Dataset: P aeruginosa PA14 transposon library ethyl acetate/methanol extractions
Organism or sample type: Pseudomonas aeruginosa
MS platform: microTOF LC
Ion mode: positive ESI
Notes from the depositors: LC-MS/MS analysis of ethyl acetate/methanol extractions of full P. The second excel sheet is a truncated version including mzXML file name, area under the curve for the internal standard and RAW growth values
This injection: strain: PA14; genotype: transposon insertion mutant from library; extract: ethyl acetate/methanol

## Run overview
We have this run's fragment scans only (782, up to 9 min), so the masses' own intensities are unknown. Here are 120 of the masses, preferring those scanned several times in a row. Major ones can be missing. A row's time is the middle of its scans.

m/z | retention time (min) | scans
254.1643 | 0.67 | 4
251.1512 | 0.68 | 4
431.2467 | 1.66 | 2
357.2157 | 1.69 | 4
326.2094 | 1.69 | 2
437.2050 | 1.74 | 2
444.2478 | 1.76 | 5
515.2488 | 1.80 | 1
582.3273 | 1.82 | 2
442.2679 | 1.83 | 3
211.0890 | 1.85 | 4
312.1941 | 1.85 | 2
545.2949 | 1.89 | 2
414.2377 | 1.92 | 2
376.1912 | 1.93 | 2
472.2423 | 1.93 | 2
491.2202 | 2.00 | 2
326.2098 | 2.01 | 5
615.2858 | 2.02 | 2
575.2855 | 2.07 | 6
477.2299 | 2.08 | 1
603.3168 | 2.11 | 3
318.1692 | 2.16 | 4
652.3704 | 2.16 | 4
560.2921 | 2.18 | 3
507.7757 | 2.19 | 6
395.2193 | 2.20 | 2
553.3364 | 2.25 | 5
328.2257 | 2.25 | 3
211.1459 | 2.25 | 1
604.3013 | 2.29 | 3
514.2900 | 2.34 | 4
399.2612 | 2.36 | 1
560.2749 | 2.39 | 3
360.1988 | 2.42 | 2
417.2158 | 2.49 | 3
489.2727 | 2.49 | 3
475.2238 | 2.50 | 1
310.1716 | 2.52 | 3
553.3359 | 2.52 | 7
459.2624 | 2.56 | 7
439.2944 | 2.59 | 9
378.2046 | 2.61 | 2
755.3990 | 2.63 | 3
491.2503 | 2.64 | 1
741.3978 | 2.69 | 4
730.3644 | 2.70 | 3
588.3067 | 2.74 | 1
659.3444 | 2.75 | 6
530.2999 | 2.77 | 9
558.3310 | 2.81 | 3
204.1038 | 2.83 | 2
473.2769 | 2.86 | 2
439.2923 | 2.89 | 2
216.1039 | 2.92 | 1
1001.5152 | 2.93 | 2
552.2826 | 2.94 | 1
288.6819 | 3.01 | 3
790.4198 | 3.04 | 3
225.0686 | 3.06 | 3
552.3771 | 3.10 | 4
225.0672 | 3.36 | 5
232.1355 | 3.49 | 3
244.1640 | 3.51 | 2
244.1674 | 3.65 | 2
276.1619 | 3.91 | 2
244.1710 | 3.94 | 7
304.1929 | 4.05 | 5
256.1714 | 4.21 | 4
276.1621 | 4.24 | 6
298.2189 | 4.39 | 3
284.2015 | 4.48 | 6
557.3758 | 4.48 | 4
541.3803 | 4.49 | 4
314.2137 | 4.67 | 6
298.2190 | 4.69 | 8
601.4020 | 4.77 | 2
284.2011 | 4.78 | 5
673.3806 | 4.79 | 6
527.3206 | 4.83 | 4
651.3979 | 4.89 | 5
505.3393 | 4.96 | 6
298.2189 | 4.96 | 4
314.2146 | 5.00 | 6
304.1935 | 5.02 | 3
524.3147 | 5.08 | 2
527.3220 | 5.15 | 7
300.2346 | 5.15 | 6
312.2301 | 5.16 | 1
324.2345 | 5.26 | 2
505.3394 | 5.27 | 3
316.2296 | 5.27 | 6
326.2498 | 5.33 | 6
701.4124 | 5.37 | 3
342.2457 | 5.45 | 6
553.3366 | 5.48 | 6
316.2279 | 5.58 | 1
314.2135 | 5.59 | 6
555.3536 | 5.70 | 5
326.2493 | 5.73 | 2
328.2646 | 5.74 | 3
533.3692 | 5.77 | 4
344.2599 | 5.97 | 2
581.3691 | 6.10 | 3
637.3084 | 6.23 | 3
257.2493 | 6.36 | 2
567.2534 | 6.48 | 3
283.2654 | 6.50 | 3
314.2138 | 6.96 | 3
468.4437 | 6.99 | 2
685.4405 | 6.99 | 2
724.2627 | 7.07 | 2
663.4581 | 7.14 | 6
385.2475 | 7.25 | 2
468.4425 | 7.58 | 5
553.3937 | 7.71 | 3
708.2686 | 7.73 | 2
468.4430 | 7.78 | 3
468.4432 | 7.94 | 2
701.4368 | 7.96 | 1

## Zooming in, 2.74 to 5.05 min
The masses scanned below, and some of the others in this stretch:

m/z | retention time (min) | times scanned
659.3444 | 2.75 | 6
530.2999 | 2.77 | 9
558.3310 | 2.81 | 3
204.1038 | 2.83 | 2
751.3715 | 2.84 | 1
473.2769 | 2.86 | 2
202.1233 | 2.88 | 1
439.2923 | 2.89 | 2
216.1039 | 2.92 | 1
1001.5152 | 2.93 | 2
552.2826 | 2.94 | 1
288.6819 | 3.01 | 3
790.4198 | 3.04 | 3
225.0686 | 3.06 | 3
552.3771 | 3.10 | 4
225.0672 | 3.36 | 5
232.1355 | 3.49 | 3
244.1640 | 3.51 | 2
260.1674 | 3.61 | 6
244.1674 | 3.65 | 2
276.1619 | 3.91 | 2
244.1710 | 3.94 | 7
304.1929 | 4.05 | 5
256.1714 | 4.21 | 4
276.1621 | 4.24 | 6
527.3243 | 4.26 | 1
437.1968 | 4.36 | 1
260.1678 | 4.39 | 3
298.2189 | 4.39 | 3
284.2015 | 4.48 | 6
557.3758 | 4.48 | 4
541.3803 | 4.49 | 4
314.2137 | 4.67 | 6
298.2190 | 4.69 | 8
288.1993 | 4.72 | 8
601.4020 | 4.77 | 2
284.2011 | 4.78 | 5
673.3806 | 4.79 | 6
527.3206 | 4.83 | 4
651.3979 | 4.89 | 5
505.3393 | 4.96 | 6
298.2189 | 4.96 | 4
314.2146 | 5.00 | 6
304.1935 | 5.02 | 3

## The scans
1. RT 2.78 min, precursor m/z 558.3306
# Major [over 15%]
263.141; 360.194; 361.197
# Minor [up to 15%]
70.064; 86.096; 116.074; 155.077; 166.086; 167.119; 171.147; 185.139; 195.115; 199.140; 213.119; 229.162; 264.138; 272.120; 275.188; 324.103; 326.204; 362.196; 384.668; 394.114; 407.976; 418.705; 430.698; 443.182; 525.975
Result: [M+H]+ of C29H43N5O6; probably CC(C)C(N)C(=O)NC(C(=O)N1CCCC1C(=O)N1CCCC1C(=O)NC(Cc1ccccc1)C(=O)O)C(C)C or a near isomer. Likely class: Polypeptides.
Peak formulas, by exact mass:
360.194: C19H26N3O4+
264.138: C18H18NO+
213.119: C5H17N4O5+
166.086: C9H12NO2+

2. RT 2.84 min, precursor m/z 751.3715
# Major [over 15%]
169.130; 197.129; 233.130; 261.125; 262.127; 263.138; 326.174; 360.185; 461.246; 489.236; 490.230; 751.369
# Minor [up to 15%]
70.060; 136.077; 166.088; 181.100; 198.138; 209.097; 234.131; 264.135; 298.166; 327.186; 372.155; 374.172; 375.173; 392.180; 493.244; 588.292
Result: Best ion formula, uncertain: C38H51N6O10+. This scan alone may not settle the call.
Peak formulas, by exact mass:
751.369: C38H51N6O10+ (precursor)
263.138: C14H19N2O3+
234.131: C10H20NO5+
197.129: C10H17N2O2+
181.100: C14H13+
166.088: C9H12NO2+
136.077: C8H10NO+
Candidates for C38H50N6O10 [M+H]+, with the chance of each:
CC(C)C(NC(=O)C1CCCN1C(=O)C(N)Cc1ccc(O)cc1)C(=O)NC(CCC(=O)O)C(=O)N1CCCC1C(=O)NC(Cc1ccccc1)C(=O)O, p=0.49
something else, p=0.51

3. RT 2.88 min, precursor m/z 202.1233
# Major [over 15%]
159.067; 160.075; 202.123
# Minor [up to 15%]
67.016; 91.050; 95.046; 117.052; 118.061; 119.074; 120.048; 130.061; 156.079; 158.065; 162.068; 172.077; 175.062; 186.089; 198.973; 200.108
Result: [M+H]+ of C13H15NO, probably 2-butyl-1H-quinolin-4-one, CCCCc1cc(=O)c2ccccc2[nH]1. Likely class: Quinolines and derivatives.
Peak formulas, by exact mass:
202.123: C13H16NO+ (precursor)
172.077: C11H10NO+ (C2H6 lost)
160.075: C10H10NO+ (C3H6 lost)
Candidates for C13H15NO [M+H]+, with the chance of each:
2-butyl-1H-quinolin-4-one, CCCCc1cc(=O)c2ccccc2[nH]1, p=0.74
2-(2-methylpropyl)-1H-quinolin-4-one, CC(C)Cc1cc(=O)c2ccccc2[nH]1, p=0.03
something else, p=0.23

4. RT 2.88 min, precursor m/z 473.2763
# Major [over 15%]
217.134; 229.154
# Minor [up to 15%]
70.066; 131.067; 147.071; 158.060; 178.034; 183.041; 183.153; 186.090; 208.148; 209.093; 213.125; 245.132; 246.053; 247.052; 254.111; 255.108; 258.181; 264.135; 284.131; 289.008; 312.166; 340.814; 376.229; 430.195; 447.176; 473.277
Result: C25H37N4O5+; most likely C25H36N4O5 as [M+H]+. No structure assigned. This scan alone may not settle the call.
Peak formulas, by exact mass:
473.277: C25H37N4O5+ (precursor)
284.131: C17H18NO3+
258.181: C12H24N3O3+
255.108: C10H15N4O4+
254.111: C11H16N3O4+
245.132: C19H17+
229.154: C11H21N2O3+
217.134: C13H17N2O+
209.093: C10H13N2O3+
183.041: C7H7N2O4+
158.060: C10H8NO+
70.066: C4H8N+
Candidates for C25H36N4O5 [M+H]+, with the chance of each:
CCC(C)C(NC(=O)C1CCCN1C(=O)C(Cc1ccccc1)NC(=O)C1CCCN1)C(=O)O (in silico), p=0.15
CC(C)CC(NC(=O)C1CCCN1C(=O)C(Cc1ccccc1)NC(=O)C1CCCN1)C(=O)O (in silico), p=0.03
something else, p=0.82

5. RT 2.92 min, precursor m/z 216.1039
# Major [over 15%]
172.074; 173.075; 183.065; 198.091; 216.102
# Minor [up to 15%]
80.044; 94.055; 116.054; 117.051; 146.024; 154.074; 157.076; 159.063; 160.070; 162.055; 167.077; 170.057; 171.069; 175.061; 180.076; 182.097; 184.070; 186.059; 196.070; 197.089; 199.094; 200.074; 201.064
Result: Best ion formula, uncertain: C13H14NO2+. This scan alone may not settle the call.
Peak formulas, by exact mass:
216.102: C13H14NO2+ (precursor)
198.091: C13H12NO+ (H2O lost)
172.074: C11H10NO+ (C2H4O lost)
162.055: C9H8NO2+ (C4H6 lost)

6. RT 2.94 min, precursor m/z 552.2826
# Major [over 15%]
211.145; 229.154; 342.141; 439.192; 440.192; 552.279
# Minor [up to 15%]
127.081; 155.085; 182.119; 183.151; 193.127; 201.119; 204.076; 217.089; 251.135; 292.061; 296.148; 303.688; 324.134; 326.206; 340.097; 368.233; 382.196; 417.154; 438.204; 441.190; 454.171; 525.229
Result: [M+Na]+ of C27H39N5O6; a weak lead is CCC(C)C(NC(=O)C1CCCN1C(=O)CNC(=O)C1CCCN1C(=O)C(N)Cc1ccccc1)C(=O)O or something close to it. Likely class: Polypeptides. This ion alone may not settle the call.
Peak formulas, by exact mass:
552.279: C27H39N5NaO6+ (precursor)
454.171: C20H25N5NaO6+ (C7H14 lost)
439.192: C21H28N4NaO5+
340.097: C17H14N3O5+
193.127: C6H17N4O3+
183.151: C10H19N2O+
182.119: C10H16NO2+
155.085: C12H11+

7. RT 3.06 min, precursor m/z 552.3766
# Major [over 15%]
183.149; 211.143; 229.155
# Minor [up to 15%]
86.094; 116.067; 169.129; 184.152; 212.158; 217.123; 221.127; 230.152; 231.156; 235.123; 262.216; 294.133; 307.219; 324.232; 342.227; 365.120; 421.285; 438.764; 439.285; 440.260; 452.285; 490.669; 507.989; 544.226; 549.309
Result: C28H50N5O6+; most likely C28H49N5O6 as [M+H]+. No structure assigned.
Peak formulas, by exact mass:
452.285: C22H38N5O5+
342.227: C18H32NO5+
262.216: C17H28NO+
235.123: C16H15N2+
229.155: C11H21N2O3+
217.123: C14H17O2+
183.149: C10H19N2O+
Candidates for C28H49N5O6 [M+H]+, with the chance of each:
CCC(C)C(N)C(=O)N1CCCC1C(=O)NC(C(=O)N1CCCC1C(=O)NC(C(=O)O)C(C)CC)C(C)CC (in silico), p=0.20
something else, p=0.80

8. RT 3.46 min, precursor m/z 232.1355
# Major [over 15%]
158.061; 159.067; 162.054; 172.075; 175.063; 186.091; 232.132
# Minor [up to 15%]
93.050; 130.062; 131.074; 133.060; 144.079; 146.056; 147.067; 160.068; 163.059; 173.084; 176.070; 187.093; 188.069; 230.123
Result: Tentatively 1-hydroxy-2-pentylquinolin-4-one, CCCCCc1cc(=O)c2ccccc2n1O (C14H17NO2, [M+H]+). Likely class: Quinolines and derivatives.
Peak formulas, by exact mass:
232.132: C14H18NO2+ (precursor)
188.069: C11H10NO2+ (C3H8 lost)
186.091: C12H12NO+ (C2H6O lost)
176.070: C10H10NO2+ (C4H8 lost)
172.075: C11H10NO+ (C3H8O lost)
162.054: C9H8NO2+ (C5H10 lost)
158.061: C10H8NO+ (C4H10O lost)
144.079: C10H10N+ (C4H8O2 lost)
Candidates for C14H17NO2 [M+H]+, with the chance of each:
1-hydroxy-2-pentylquinolin-4-one, CCCCCc1cc(=O)c2ccccc2n1O, p=0.50
something else, p=0.50

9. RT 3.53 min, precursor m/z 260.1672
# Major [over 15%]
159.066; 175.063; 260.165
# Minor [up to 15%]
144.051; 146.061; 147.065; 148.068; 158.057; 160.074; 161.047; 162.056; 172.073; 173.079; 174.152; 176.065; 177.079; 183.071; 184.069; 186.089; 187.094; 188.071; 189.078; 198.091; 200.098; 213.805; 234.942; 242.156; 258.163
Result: Probably not a sample metabolite as such: calcium adduct ion, CaC15H26N+.

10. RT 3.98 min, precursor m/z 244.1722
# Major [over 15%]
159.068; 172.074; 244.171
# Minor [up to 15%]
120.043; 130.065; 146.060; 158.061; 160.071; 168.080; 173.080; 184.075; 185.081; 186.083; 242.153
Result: [M+H]+ of C16H21NO, probably HHQ, CCCCCCCc1cc(=O)c2ccccc2[nH]1. This scan alone may not settle the call.
Peak formulas, by exact mass:
244.171: C16H22NO+ (precursor)
172.074: C11H10NO+ from *CCc1cc(=O)c2ccccc2[nH]1
Candidates for C16H21NO [M+H]+, with the chance of each:
HHQ, CCCCCCCc1cc(=O)c2ccccc2[nH]1, p=0.84
something else, p=0.16

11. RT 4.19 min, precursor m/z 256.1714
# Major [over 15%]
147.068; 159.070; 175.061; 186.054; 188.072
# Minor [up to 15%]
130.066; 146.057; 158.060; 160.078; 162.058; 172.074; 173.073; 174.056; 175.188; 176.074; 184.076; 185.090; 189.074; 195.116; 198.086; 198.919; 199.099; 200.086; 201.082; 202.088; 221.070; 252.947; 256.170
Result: Best ion formula, uncertain: C17H22NO+. Much of the strong signal is not assigned to this ion.

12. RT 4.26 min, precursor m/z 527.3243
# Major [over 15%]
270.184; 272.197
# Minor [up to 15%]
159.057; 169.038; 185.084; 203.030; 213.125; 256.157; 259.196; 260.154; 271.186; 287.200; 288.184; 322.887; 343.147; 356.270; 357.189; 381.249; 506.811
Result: [M+Na]+ of C26H48O9; a weak lead is Rha-C10-C10, CCCCCCCC(CC(=O)O)OC(=O)CC(CCCCCCC)OC1OC(C)C(O)C(O)C1O or something close to it. This scan alone may not settle the call.
Peak formulas, by exact mass:
381.249: C18H37O8+
Candidates for C26H48O9 [M+Na]+, with the chance of each:
Rha-C10-C10, CCCCCCCC(CC(=O)O)OC(=O)CC(CCCCCCC)OC1OC(C)C(O)C(O)C1O, p=0.33
something else, p=0.67

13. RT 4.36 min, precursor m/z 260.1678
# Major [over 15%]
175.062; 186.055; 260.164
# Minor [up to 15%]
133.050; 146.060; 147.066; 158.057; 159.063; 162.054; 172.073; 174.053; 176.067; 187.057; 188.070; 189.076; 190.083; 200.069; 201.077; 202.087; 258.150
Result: C16H22NO2+; most likely C16H21NO2 as [M+H]+. No structure assigned.
Peak formulas, by exact mass:
260.164: C16H22NO2+ (precursor)
188.070: C11H10NO2+ (C5H12 lost)
146.060: C9H8NO+
Candidates for C16H21NO2 [M+H]+, with the chance of each:
2-heptyl-3-hydroxy-4(1H)-Quinolone, CCCCCCCc1nc2ccccc2c(O)c1O, p=0.38
something else, p=0.62

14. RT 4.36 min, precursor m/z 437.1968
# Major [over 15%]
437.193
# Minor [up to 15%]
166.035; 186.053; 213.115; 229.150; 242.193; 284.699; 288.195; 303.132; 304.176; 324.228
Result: Best ion formula, uncertain: C24H30NaO6+. This ion alone may not settle the call.

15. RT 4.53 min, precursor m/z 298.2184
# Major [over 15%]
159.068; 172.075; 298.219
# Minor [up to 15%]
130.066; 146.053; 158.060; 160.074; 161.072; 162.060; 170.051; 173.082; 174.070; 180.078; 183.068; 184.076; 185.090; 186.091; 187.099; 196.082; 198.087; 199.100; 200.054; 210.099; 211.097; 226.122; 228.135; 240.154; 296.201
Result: [M+H]+ of C20H27NO; a weak lead is CCCCCCCCC=CCc1cc(=O)c2ccccc2[nH]1 or something close to it. Likely class: Quinolines and derivatives.
Peak formulas, by exact mass:
298.219: C20H28NO+ (precursor)
186.091: C12H12NO+
184.076: C12H10NO+
172.075: C11H10NO+
158.060: C10H8NO+
Candidates for C20H27NO [M+H]+, with the chance of each:
CCCCCCCCC=CCc1cc(=O)c2ccccc2[nH]1, p=0.50
2-[(E)-dec-1-enyl]-1-methylquinolin-4-one, CCCCCCCCC=Cc1cc(=O)c2ccccc2n1C, p=0.06
2-octyl-1-prop-1-enylquinolin-4-one, CC=Cn1c(CCCCCCCC)cc(=O)c2ccccc21, p=0.04
something else, p=0.40

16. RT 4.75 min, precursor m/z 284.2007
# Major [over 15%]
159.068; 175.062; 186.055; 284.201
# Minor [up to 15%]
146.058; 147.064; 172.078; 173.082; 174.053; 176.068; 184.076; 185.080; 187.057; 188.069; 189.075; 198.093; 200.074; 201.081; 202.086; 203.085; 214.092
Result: Probably not a sample metabolite as such: calcium adduct ion, CaC13H30N3O+.

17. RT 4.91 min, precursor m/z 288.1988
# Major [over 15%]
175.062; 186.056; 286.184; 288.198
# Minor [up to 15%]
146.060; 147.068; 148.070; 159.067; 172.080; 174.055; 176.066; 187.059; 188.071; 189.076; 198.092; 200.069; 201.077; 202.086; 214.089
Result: Probably not a sample metabolite as such: calcium adduct ion, CaC17H30N+.

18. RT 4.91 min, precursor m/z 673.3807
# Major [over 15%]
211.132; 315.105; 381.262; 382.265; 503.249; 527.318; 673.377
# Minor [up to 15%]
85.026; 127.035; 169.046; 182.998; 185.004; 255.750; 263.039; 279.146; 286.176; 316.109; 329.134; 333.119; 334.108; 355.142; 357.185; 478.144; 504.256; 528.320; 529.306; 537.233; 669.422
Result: [M+Na]+ of C32H58O13; a weak lead is Rha-Rha-C10-C10, CCCCCCCC(CC(=O)O)OC(=O)CC(CCCCCCC)OC1OC(C)C(O)C(O)C1OC1OC(C)C(O)C(O)C1O or something close to it. Likely class: Fatty Acyls.
Peak formulas, by exact mass:
673.377: C32H58NaO13+ (precursor)
527.318: C26H48NaO9+
169.046: C6H10NaO4+

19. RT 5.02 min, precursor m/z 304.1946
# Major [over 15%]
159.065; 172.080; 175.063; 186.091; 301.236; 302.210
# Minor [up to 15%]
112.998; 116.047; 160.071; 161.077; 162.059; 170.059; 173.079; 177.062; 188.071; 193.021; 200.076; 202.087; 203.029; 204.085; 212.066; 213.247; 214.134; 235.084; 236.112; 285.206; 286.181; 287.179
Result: Best ion formula, uncertain: C18H26NO3+. This scan alone may not settle the call. Much of the strong signal is not assigned to this ion.

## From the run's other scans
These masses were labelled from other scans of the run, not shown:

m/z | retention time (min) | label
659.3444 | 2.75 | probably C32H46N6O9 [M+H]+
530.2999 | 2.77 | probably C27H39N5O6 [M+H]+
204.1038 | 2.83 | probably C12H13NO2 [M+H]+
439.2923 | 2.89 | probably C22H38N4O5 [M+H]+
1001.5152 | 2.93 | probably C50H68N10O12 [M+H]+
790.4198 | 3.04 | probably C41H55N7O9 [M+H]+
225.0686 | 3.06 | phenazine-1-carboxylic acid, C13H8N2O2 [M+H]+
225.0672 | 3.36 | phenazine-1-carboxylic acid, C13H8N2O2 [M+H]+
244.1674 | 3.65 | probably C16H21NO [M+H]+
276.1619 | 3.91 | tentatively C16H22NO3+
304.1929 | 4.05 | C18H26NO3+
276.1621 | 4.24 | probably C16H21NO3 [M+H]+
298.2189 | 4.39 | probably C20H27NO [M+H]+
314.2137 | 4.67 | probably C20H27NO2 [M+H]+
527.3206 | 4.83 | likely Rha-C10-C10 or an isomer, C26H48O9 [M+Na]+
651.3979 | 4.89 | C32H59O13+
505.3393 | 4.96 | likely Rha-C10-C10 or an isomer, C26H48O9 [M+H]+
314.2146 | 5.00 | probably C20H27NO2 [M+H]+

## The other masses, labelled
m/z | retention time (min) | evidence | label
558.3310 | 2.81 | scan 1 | likely CC(C)C(N)C(=O)NC(C(=O)N1CCCC1C(=O)N1CCCC1C(=O)NC(Cc1ccccc1)C(=O)O)C(C)C or an isomer, C29H43N5O6 [M+H]+
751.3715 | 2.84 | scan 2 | tentatively C38H51N6O10+
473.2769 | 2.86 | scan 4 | probably C25H36N4O5 [M+H]+
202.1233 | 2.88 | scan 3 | likely 2-butyl-1H-quinolin-4-one, C13H15NO [M+H]+
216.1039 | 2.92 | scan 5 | tentatively C13H14NO2+
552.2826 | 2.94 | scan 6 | tentatively CCC(C)C(NC(=O)C1CCCN1C(=O)CNC(=O)C1CCCN1C(=O)C(N)Cc1ccccc1)C(=O)O or an isomer, C27H39N5O6 [M+Na]+
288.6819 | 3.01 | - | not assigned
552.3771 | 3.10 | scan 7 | probably C28H49N5O6 [M+H]+
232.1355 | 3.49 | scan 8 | tentatively 1-hydroxy-2-pentylquinolin-4-one, C14H17NO2 [M+H]+
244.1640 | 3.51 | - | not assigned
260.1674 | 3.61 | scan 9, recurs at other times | probably a calcium adduct ion (perhaps background, or a peak's tail)
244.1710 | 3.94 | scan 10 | likely HHQ, C16H21NO [M+H]+
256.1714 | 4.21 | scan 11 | tentatively C17H22NO+ (the spectrum may be mixed)
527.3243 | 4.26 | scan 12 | tentatively Rha-C10-C10 or an isomer, C26H48O9 [M+Na]+
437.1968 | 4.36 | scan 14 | tentatively C24H30NaO6+
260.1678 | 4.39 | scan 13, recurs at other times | probably C16H21NO2 [M+H]+ (perhaps background, or a peak's tail)
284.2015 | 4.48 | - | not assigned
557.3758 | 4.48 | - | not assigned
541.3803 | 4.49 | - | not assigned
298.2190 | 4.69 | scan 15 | tentatively CCCCCCCCC=CCc1cc(=O)c2ccccc2[nH]1 or an isomer, C20H27NO [M+H]+
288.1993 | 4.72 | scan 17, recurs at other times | probably a calcium adduct ion (perhaps background, or a peak's tail)
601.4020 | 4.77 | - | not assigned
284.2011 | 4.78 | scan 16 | probably a calcium adduct ion
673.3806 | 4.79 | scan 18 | tentatively Rha-Rha-C10-C10 or an isomer, C32H58O13 [M+Na]+
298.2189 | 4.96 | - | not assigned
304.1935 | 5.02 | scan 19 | tentatively C18H26NO3+ (the spectrum may be mixed)